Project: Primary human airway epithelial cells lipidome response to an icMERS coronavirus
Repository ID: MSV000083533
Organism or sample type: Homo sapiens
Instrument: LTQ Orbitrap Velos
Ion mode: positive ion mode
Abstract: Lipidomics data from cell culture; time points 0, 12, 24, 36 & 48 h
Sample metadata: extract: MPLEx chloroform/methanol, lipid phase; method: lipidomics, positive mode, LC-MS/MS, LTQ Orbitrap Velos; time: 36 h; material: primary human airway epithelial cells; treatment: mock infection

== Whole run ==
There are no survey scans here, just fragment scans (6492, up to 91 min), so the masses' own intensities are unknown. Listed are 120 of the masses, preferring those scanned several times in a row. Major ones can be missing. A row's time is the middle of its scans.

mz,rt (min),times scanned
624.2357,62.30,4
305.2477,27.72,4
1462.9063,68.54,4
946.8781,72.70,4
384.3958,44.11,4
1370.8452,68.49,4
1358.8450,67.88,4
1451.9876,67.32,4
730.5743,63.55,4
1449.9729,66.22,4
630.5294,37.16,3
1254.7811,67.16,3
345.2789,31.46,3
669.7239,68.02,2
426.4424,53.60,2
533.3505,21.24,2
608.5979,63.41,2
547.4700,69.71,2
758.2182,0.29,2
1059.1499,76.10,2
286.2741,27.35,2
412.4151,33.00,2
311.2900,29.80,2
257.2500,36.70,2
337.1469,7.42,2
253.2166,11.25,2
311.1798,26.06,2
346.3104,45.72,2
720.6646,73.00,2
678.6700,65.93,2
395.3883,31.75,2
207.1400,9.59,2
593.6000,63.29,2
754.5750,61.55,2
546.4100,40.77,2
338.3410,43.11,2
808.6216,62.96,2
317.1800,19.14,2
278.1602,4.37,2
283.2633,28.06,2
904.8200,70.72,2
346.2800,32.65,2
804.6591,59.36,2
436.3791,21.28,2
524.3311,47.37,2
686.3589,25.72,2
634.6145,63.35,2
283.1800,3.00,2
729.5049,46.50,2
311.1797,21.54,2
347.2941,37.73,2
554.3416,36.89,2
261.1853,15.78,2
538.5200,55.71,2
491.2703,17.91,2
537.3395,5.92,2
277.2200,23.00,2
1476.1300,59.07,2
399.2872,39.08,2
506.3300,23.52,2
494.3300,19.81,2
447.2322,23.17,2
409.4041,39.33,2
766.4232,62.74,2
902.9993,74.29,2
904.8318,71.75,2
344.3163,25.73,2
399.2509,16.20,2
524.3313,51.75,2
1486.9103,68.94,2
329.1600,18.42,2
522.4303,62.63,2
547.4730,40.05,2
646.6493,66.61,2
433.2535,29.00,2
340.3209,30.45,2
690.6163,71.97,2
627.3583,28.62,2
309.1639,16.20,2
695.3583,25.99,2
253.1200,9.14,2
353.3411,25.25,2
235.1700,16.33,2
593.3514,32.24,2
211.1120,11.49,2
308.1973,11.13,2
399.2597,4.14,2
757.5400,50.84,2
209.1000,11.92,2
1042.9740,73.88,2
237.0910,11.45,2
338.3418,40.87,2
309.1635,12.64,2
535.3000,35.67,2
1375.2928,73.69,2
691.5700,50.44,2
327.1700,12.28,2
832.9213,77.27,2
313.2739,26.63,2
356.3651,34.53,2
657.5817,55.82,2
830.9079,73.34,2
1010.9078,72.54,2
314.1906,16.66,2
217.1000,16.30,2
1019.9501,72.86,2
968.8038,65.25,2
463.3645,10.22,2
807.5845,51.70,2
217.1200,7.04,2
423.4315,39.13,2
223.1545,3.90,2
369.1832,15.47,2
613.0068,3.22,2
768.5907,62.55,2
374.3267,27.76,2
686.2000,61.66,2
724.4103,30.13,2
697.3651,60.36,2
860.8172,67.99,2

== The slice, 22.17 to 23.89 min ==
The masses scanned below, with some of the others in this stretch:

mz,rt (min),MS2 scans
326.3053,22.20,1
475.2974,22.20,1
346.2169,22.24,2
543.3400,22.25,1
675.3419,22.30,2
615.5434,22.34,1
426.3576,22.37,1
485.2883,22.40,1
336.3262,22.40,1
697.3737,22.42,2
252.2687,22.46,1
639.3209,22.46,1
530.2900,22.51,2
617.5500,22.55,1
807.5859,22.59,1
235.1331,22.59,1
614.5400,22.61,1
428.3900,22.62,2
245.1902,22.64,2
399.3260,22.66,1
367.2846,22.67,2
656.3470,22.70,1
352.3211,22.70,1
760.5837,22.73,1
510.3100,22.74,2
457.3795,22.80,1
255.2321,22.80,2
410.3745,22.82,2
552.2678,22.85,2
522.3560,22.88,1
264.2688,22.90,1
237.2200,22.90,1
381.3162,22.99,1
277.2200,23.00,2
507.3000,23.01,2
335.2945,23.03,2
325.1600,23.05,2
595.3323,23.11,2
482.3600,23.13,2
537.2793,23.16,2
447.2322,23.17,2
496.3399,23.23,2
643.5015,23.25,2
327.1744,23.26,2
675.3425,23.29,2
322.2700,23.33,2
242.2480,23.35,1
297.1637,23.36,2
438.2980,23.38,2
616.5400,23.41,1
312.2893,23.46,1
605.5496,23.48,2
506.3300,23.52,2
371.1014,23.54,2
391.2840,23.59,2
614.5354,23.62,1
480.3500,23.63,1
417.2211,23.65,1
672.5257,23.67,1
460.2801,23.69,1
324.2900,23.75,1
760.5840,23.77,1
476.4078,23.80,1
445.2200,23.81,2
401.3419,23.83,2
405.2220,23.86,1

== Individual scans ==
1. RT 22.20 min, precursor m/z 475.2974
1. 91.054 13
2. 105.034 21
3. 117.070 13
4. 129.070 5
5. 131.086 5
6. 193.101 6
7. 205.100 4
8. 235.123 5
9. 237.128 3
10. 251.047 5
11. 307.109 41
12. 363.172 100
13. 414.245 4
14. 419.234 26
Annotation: Likely formula C28H43O4P ([M+H]+, ion C28H44O4P+). Confidence 0.93. Likely class: Organic phosphoric acids and derivatives.
Ranked candidates for C28H43O4P [M+H]+:
  bis(2,4-ditert-butylphenyl) hydrogen phosphate, CC(C)(C)c1ccc(OP(=O)(O)Oc2ccc(C(C)(C)C)cc2C(C)(C)C)c(C(C)(C)C)c1, p=0.33
  something else, p=0.67
Peak assignments:
  91.054 C7H7+
  105.034 C7H5O+
  117.070 C9H9+
  129.070 C10H9+
  131.086 C10H11+
  193.101 C15H13+
  251.047 C12H12O4P+
  307.109 C16H20O4P+
  363.172 C20H28O4P+
  419.234 C24H36O4P+ (loss of C4H8)

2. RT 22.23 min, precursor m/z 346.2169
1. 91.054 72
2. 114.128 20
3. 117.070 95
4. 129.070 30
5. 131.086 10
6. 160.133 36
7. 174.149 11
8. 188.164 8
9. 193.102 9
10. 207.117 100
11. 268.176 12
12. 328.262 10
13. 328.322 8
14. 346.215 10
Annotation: Candidate ion formulas, none certain: C24H28NO+, score 0.69. Top candidate: [M+H]+ of C24H27NO. Assuming C24H28NO+: peaks explained: 207.117 C16H15+, 193.102 C15H13+, 131.086 C10H11+, 129.070 C10H9+, 117.070 C9H9+, 114.128 C7H16N+, 91.054 C7H7+.

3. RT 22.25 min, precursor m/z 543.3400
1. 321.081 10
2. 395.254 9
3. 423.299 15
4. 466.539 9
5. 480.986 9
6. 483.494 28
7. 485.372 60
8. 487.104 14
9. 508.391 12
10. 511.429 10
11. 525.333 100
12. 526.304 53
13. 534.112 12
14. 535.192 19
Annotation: Tentative composition C29H48N2NaO6+.

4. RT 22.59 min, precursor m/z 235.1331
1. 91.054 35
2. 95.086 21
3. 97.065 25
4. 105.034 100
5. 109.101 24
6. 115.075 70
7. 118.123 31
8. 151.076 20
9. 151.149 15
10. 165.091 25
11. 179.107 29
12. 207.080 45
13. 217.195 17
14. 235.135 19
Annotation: Likely formula C14H18O3 ([M+H]+, ion C14H19O3+). Confidence 0.93.
Ranked candidates for C14H18O3 [M+H]+:
  O=C(O)C(O)(c1ccccc1)C1CCCCC1, p=0.11
  something else, p=0.89
Peak assignments:
  91.054 C7H7+
  95.086 C7H11+
  97.065 C6H9O+
  105.034 C7H5O+
  109.101 C8H13+
  115.075 C6H11O2+
  151.076 C9H11O2+ (loss of C5H8O)
  151.149 C11H19+ (loss of C3O3)
  165.091 C10H13O2+ (loss of C4H6O)
  179.107 C11H15O2+ (loss of C3H4O)
  235.135 precursor

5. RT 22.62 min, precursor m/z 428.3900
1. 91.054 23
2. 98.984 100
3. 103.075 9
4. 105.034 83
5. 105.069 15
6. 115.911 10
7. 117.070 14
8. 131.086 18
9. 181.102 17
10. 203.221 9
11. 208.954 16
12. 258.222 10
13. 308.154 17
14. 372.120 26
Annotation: Low-mass fragments fit 131.086 C10H11+, 117.070 C9H9+, 91.054 C7H7+.

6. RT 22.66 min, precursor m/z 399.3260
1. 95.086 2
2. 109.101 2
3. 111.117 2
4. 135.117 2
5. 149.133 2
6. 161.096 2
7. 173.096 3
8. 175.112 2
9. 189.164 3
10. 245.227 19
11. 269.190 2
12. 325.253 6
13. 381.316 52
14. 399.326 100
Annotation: The ion is C27H43O2+. Confidence 1.00. Likely class: Steroids and steroid derivatives.
Ranked candidates:
  CC(CCCC(C)(C)O)C1CCC2C3CC=C4CC(=O)C=CC4(C)C3CCC12C as [M+H]+, p=0.29
  CC(C)C(O)CCC(C)C1CCC2C3C=CC4=CC(=O)CCC4(C)C3CCC12C as [M+H]+, p=0.11
  9,10-seco-5,7,10(19),22-cholestatetraene-1,3-diol, C=C1C(=CC=C2CCCC3(C)C2CCC3C(C)C=CCC(C)C)CC(O)CC1O as [M+H]+, p=0.06
  C=C(C)CCCC(C)C1CCC2C3C(O)CC4=CC(=O)CCC4(C)C3CCC12C as [M+H]+, p=0.03
  7alpha,24-dihydroxycholest-4-en-3-one, CC(C)C(O)CCC(C)C1CCC2C3C(O)CC4=CC(=O)CCC4(C)C3CCC12C as [M+H-H2O]+, p=0.03
  something else, p=0.48
Peak assignments:
  109.101 C8H13+
  135.117 C10H15+
  161.096 C11H13O+
  173.096 C12H13O+
  189.164 C14H21+
  245.227 C18H29+
  325.253 C23H33O+ (loss of C4H10O)
  381.316 C27H41O+ (loss of H2O)
  399.326 precursor

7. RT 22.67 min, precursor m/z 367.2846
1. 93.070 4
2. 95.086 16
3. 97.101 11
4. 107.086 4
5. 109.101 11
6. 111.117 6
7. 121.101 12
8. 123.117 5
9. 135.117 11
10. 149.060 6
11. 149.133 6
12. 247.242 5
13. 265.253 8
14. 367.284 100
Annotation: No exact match. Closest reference: MG 18:1 ([M+H-H2O]+ 339.2894), shifted by +27.9949 (+CO). Ion formula C22H39O4+. Treat the relationship as a lead only.
Peak assignments:
  93.070 C7H9+
  95.086 C7H11+
  97.101 C7H13+
  107.086 C8H11+
  109.101 C8H13+
  111.117 C8H15+
  121.101 C9H13+
  123.117 C9H15+
  135.117 C10H15+
  149.133 C11H17+
  247.242 C18H31+
  265.253 C18H33O+
  367.284 precursor

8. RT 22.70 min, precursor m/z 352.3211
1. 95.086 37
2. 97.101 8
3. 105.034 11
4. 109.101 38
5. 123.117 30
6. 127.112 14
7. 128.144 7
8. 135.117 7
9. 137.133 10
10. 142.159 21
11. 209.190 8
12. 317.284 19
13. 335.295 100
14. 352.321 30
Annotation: The ion is C22H42NO2+. Confidence 0.99.
Peak assignments:
  95.086 C7H11+
  97.101 C7H13+
  105.034 C7H5O+
  109.101 C8H13+
  123.117 C9H15+
  127.112 C8H15O+
  128.144 C8H18N+
  135.117 C10H15+
  137.133 C10H17+
  142.159 C9H20N+
  209.190 C14H25O+
  317.284 C22H37O+ (loss of H2O + NH3)
  335.295 C22H39O2+ (loss of NH3)
  352.321 precursor

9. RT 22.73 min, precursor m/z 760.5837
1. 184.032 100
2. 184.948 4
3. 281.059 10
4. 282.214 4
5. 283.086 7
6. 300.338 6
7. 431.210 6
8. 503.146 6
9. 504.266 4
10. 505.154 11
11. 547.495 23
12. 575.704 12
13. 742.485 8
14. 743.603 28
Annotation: The ion is C42H83NO8P+. Confidence 0.93. Likely class: Glycerophospholipids.

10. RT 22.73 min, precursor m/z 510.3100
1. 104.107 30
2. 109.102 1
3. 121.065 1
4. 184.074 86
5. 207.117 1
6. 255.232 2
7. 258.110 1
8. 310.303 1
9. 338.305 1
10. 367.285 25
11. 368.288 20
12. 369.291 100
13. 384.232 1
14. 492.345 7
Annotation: Precursor loses C2H8NO4P to 369.291. Low-mass fragments fit 104.107 C5H14NO+.

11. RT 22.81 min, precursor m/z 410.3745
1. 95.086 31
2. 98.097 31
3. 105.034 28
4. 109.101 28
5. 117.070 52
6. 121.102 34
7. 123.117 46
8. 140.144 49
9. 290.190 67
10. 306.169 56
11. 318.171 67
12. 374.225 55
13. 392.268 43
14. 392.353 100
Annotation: Low-mass fragments fit 140.144 C9H18N+, 123.117 C9H15+, 121.102 C9H13+, 117.070 C9H9+, 109.101 C8H13+, 98.097 C6H12N+, 95.086 C7H11+.

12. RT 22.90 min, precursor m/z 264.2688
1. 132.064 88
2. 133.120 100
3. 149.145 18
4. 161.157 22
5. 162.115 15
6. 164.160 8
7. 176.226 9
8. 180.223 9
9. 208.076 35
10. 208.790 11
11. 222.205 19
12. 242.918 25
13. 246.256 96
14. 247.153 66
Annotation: Tentative composition C18H34N+. This ion alone may not settle the call.

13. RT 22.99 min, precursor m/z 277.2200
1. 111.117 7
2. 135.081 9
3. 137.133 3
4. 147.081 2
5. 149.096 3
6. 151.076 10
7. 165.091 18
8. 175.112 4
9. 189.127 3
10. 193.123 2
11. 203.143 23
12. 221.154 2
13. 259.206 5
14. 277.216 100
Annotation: No confident match or formula.

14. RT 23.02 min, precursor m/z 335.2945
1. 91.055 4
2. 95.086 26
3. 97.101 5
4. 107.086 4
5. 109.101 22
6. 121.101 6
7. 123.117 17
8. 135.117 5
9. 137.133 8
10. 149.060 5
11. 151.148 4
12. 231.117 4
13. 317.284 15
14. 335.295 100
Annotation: Likely formula C22H38O2 ([M+H]+, ion C22H39O2+). Confidence 0.83. Likely class: Fatty Acyls.
Peak assignments:
  91.055 C7H7+
  95.086 C7H11+
  97.101 C7H13+
  107.086 C8H11+
  109.101 C8H13+
  121.101 C9H13+
  123.117 C9H15+
  135.117 C10H15+
  137.133 C10H17+
  151.148 C11H19+
  317.284 C22H37O+ (loss of H2O)
  335.295 precursor

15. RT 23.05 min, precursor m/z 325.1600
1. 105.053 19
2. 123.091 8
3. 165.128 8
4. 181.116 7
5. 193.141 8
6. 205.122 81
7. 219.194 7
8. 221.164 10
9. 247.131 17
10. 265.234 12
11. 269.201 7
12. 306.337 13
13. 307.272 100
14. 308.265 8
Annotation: The ion is C24H21O+. This scan alone may not settle the call. Much of the strong signal is not assigned to this ion.

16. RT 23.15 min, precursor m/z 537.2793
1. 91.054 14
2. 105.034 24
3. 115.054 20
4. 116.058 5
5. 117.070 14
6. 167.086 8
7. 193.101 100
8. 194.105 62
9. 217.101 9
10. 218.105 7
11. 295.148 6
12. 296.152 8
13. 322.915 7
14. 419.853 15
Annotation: Low-mass fragments fit 117.070 C9H9+, 115.054 C9H7+, 91.054 C7H7+.

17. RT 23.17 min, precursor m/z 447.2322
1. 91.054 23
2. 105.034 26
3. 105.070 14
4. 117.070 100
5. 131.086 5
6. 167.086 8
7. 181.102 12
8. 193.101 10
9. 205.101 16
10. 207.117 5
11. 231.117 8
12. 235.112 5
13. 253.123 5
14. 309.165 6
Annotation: Candidate ion formulas, none certain: C32H31O2+, score 0.63; C20H35N2O9+, score 0.32. Assuming C32H31O2+: peaks explained: 309.165 C24H21+, 253.123 C17H17O2+, 235.112 C17H15O+, 231.117 C18H15+, 207.117 C16H15+, 205.101 C16H13+, 193.101 C15H13+, 181.102 C14H13+, 167.086 C13H11+, 131.086 C10H11+, 117.070 C9H9+, 105.070 C8H9+, 105.034 C7H5O+, 91.054 C7H7+.

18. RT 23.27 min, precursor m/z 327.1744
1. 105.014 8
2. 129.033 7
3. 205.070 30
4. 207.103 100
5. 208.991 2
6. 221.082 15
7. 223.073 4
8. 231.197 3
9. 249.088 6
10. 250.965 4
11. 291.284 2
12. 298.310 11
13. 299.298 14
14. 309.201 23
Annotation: The ion is C24H23O+. This scan alone may not settle the call. Much of the strong signal is not assigned to this ion.

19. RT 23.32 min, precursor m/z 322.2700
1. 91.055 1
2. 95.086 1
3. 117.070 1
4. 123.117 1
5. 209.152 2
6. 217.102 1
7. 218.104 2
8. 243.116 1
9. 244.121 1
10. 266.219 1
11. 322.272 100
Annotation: Low-mass fragments fit 117.070 C9H9+, 95.086 C7H11+, 91.055 C7H7+.

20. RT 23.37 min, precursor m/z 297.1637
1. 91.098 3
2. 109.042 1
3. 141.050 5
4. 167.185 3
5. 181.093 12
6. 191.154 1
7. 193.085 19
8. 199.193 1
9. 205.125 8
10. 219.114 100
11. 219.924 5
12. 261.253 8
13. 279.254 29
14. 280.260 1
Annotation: The ion is C23H21+. This scan alone may not settle the call. Much of the strong signal is not assigned to this ion.

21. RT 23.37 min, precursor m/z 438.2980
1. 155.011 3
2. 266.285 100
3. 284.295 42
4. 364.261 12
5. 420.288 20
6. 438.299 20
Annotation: C21H44NO6P, seen as [M+H]+: LPE O-16:1. Belongs to ether lysophosphatidylethanolamine.
Peak assignments:
  155.011 C3H8O5P+
  266.285 C18H36N+
  284.295 C18H38NO+
  364.261 C18H39NO4P+ (loss of C3H6O2)
  420.288 C21H43NO5P+ (loss of H2O)
  438.299 precursor

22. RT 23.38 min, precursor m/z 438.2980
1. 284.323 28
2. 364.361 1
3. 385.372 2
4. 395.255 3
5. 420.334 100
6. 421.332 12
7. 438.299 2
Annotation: The ion is C21H45NO6P+. This scan alone may not settle the call. Much of the strong signal is not assigned to this ion.

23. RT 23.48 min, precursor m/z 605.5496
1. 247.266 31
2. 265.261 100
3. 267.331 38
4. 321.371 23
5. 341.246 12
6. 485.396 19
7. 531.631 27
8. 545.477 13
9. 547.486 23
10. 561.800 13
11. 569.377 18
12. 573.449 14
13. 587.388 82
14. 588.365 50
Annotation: The ion is C39H73O4+. This scan alone may not settle the call.

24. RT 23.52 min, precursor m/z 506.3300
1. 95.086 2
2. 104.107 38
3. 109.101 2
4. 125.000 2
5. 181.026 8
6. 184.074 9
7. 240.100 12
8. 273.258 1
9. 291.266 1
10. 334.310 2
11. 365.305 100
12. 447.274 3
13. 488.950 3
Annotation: Tentative composition C29H48NO4S+. Confidence 0.51.
Peak assignments:
  104.107 C5H14NO+
  365.305 C23H41O3+

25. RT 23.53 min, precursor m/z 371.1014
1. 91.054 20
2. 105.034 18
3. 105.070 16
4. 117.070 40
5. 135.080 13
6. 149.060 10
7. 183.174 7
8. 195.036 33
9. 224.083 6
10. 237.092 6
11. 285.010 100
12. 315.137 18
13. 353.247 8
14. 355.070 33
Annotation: Reads as siloxane background ion. This scan alone may not settle the call. Confidence 0.93.

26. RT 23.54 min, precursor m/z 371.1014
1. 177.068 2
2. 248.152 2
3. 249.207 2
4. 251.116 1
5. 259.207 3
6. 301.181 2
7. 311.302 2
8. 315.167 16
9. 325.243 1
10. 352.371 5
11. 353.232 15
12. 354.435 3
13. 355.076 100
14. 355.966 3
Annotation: Reads as siloxane background ion. This scan alone may not settle the call. Confidence 0.93.

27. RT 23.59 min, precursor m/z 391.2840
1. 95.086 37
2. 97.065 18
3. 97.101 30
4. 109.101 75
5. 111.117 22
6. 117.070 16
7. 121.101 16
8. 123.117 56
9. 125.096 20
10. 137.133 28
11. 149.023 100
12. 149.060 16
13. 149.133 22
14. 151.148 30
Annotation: Likely formula C24H38O4 ([M+H]+, ion C24H39O4+). Confidence 0.92.
Peak assignments:
  95.086 C7H11+
  97.065 C6H9O+
  97.101 C7H13+
  109.101 C8H13+
  111.117 C8H15+
  117.070 C9H9+
  121.101 C9H13+
  123.117 C9H15+
  125.096 C8H13O+
  137.133 C10H17+
  149.023 C8H5O3+
  149.060 C9H9O2+
  149.133 C11H17+
  151.148 C11H19+

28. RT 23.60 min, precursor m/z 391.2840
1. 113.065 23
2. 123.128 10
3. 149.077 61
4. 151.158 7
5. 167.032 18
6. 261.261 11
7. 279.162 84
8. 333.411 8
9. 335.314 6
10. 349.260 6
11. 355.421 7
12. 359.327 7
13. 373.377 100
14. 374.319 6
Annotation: Tentative composition C24H39O4+. Much of the strong signal is not assigned to this ion.

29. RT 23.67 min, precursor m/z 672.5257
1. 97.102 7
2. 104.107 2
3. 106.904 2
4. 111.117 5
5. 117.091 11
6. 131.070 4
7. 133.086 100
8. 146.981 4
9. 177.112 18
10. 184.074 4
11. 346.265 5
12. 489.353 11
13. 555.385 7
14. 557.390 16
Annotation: Tentatively CCCCCCCCCCCCCCOCCOCCOCCOCCOCCOCCOCCOCCOCCOCCO or a related isomer (C34H70O11, [M+NH4]+). Confidence 0.53. Likely class: Organooxygen compounds.
Peak assignments:
  97.102 C7H13+
  111.117 C8H15+
  117.091 C6H13O2+
  131.070 C6H11O3+
  133.086 C6H13O3+
  177.112 C8H17O4+
  557.390 C27H57O11+

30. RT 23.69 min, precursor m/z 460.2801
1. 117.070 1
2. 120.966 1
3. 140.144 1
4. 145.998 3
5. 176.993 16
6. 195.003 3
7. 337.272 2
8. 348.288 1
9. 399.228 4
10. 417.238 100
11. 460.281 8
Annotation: Tentatively the lipid LPE O-16:1 (C21H44NO6P, [M+Na]+). Confidence 0.54.
Peak assignments:
  176.993 C3H7NaO5P+
  399.228 C19H37NaO5P+ (loss of C2H7NO)
  417.238 C19H39NaO6P+ (loss of C2H5N)
  460.281 precursor

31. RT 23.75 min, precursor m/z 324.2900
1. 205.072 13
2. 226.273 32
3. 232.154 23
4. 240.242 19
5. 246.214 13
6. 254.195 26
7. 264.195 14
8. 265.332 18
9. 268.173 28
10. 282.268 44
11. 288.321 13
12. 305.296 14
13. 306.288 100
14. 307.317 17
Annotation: Tentative composition C20H38NO2+.

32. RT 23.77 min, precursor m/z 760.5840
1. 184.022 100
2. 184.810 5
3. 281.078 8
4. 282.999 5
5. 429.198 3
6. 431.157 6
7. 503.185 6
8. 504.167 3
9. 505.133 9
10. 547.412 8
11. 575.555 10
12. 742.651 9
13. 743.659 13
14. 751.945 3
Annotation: The ion is C42H83NO8P+.

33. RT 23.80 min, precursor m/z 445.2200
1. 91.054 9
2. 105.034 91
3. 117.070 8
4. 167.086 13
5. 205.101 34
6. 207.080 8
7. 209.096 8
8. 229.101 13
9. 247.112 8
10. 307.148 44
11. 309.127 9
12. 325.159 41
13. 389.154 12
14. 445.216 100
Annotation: Low-mass fragments fit 117.070 C9H9+, 91.054 C7H7+. Candidate ion formulas, none certain: C29H33O2S+, score 0.23.

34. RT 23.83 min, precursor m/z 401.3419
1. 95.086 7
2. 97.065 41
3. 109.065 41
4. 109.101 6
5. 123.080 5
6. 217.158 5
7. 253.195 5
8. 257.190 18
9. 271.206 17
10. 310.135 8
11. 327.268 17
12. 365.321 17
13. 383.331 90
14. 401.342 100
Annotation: Likely formula C27H44O2 ([M+H]+, ion C27H45O2+). Confidence 0.92. Likely class: Steroids and steroid derivatives.
Ranked candidates for C27H44O2 [M+H]+:
  CC(C)CC(O)CC(C)C1CCC2C3CCC4=CC(=O)CCC4(C)C3CCC12C, p=0.08
  25-Hydroxycholest-4-en-3-one, CC(CCCC(C)(C)O)C1CCC2C3CCC4=CC(=O)CCC4(C)C3CCC12C, p=0.06
  something else, p=0.86
Peak assignments:
  95.086 C7H11+
  97.065 C6H9O+
  109.065 C7H9O+
  109.101 C8H13+
  123.080 C8H11O+
  217.158 C15H21O+
  257.190 C18H25O+
  271.206 C19H27O+
  327.268 C23H35O+ (loss of C4H10O)
  365.321 C27H41+ (loss of 2 H2O)
  383.331 C27H43O+ (loss of H2O)
  401.342 precursor

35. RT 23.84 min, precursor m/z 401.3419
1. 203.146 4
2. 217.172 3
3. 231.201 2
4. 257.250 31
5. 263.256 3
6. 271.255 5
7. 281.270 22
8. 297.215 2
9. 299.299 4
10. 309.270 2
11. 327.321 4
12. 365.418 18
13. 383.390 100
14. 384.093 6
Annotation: The ion is C27H45O2+. This scan alone may not settle the call. Much of the strong signal is not assigned to this ion.

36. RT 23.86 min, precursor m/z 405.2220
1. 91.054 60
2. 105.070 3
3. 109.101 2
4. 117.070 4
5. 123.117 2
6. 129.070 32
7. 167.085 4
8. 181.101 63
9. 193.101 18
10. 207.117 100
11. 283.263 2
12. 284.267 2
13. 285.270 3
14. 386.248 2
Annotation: Candidate ion formulas, none certain: C30H29O+, score 0.56; C18H33N2O8+, score 0.31. Assuming C30H29O+: peaks explained: 207.117 C16H15+, 193.101 C15H13+, 181.101 C14H13+, 129.070 C10H9+, 91.054 C7H7+.

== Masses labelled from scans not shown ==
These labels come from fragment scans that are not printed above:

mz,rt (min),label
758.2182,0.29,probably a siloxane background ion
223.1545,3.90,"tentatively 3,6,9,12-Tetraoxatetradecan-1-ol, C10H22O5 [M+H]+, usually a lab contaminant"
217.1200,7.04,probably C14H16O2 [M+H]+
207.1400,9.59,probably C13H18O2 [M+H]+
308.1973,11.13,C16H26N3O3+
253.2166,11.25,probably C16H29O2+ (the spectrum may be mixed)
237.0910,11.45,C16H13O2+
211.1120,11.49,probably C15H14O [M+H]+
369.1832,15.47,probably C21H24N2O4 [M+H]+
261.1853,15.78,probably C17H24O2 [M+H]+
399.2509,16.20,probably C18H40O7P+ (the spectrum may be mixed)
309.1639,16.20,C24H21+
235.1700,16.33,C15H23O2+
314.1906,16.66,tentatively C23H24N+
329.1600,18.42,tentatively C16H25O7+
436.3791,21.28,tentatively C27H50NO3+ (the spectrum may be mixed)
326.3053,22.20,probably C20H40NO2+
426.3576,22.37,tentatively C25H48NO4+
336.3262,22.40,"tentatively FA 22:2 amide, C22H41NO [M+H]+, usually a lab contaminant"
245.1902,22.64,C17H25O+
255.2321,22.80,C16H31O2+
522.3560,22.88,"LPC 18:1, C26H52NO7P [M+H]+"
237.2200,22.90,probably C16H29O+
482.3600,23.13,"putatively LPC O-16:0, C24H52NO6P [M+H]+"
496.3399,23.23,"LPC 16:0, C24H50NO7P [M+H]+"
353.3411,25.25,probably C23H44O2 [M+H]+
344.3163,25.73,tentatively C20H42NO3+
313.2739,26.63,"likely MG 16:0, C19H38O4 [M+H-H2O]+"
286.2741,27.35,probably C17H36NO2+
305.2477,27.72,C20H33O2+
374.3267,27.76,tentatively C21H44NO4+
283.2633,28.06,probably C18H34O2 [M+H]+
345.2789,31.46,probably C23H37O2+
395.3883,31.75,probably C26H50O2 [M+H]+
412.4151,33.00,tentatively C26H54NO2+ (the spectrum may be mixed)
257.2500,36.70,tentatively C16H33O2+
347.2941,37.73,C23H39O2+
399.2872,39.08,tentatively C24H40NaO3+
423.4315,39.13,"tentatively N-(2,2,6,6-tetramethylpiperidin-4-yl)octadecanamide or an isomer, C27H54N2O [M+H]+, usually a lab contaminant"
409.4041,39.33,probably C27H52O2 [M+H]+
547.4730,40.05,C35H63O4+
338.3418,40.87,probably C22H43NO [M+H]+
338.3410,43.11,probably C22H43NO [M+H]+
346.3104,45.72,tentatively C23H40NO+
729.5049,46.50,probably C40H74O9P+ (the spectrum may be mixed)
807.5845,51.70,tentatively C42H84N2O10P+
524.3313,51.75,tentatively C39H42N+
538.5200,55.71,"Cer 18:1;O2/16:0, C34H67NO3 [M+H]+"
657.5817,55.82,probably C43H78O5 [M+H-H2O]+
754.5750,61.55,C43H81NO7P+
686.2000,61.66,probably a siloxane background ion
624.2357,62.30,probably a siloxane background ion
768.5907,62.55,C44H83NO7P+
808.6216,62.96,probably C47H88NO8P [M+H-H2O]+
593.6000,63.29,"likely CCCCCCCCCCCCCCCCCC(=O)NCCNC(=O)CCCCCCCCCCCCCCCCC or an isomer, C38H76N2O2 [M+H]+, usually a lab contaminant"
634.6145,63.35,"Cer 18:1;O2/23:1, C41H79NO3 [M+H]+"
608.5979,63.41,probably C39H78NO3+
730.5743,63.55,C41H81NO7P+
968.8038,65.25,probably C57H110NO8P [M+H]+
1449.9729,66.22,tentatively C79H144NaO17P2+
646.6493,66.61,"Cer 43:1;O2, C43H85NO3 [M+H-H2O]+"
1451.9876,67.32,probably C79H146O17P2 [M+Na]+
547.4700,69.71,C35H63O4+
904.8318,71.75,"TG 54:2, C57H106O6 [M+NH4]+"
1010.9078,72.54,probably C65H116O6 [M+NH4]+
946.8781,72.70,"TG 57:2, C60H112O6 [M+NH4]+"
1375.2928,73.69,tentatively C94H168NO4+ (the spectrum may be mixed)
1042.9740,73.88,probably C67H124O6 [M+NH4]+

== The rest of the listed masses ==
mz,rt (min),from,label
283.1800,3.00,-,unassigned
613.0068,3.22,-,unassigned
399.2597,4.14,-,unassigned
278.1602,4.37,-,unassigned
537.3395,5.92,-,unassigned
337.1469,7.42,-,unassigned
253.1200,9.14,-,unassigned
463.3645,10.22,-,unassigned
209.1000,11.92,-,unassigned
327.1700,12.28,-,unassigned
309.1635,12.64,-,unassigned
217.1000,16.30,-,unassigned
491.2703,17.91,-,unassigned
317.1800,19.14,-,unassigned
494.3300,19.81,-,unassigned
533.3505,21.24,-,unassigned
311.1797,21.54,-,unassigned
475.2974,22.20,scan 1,probably C28H43O4P [M+H]+
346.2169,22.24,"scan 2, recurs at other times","unassigned (perhaps background, or a peak's tail)"
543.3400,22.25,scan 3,tentatively C29H48N2NaO6+
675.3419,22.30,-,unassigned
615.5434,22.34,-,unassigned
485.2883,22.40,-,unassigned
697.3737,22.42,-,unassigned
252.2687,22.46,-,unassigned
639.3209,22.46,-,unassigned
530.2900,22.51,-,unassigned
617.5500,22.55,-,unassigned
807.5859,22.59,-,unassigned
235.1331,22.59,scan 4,probably C14H18O3 [M+H]+
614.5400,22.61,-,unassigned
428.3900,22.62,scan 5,unassigned
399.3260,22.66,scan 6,C27H43O2+
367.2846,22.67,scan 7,C22H39O4+
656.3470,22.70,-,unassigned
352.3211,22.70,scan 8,C22H42NO2+
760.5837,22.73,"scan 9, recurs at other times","C42H83NO8P+ (perhaps background, or a peak's tail)"
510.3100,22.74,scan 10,unassigned
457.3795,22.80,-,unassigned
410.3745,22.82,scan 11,unassigned
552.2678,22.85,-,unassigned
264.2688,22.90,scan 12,tentatively C18H34N+
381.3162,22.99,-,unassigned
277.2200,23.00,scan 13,unassigned
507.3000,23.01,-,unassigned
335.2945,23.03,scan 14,probably C22H38O2 [M+H]+
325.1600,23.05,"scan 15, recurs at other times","probably C24H21O+ (the spectrum may be mixed) (perhaps background, or a peak's tail)"
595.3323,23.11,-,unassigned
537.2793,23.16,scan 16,unassigned
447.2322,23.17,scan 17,unassigned
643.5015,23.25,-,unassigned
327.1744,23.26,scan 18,probably C24H23O+ (the spectrum may be mixed)
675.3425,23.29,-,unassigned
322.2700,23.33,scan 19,unassigned
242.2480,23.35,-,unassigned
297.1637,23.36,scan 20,probably C23H21+ (the spectrum may be mixed)
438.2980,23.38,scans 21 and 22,"putatively LPE O-16:1, C21H44NO6P [M+H]+"
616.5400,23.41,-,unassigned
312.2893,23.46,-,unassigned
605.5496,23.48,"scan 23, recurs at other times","probably C39H73O4+ (perhaps background, or a peak's tail)"
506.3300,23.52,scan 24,tentatively C29H48NO4S+
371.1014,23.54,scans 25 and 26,probably a siloxane background ion
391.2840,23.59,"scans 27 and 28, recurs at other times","probably C24H38O4 [M+H]+ (perhaps background, or a peak's tail)"
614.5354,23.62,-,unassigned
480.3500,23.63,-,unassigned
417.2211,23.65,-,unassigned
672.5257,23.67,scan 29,"tentatively CCCCCCCCCCCCCCOCCOCCOCCOCCOCCOCCOCCOCCOCCOCCO or an isomer, C34H70O11 [M+NH4]+, usually a lab contaminant"
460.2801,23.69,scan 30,"tentatively LPE O-16:1, C21H44NO6P [M+Na]+"
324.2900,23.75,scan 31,tentatively C20H38NO2+
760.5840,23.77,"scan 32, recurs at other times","probably C42H83NO8P+ (perhaps background, or a peak's tail)"
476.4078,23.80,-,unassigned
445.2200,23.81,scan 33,unassigned
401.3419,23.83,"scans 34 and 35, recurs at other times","probably C27H44O2 [M+H]+ (perhaps background, or a peak's tail)"
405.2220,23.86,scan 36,unassigned
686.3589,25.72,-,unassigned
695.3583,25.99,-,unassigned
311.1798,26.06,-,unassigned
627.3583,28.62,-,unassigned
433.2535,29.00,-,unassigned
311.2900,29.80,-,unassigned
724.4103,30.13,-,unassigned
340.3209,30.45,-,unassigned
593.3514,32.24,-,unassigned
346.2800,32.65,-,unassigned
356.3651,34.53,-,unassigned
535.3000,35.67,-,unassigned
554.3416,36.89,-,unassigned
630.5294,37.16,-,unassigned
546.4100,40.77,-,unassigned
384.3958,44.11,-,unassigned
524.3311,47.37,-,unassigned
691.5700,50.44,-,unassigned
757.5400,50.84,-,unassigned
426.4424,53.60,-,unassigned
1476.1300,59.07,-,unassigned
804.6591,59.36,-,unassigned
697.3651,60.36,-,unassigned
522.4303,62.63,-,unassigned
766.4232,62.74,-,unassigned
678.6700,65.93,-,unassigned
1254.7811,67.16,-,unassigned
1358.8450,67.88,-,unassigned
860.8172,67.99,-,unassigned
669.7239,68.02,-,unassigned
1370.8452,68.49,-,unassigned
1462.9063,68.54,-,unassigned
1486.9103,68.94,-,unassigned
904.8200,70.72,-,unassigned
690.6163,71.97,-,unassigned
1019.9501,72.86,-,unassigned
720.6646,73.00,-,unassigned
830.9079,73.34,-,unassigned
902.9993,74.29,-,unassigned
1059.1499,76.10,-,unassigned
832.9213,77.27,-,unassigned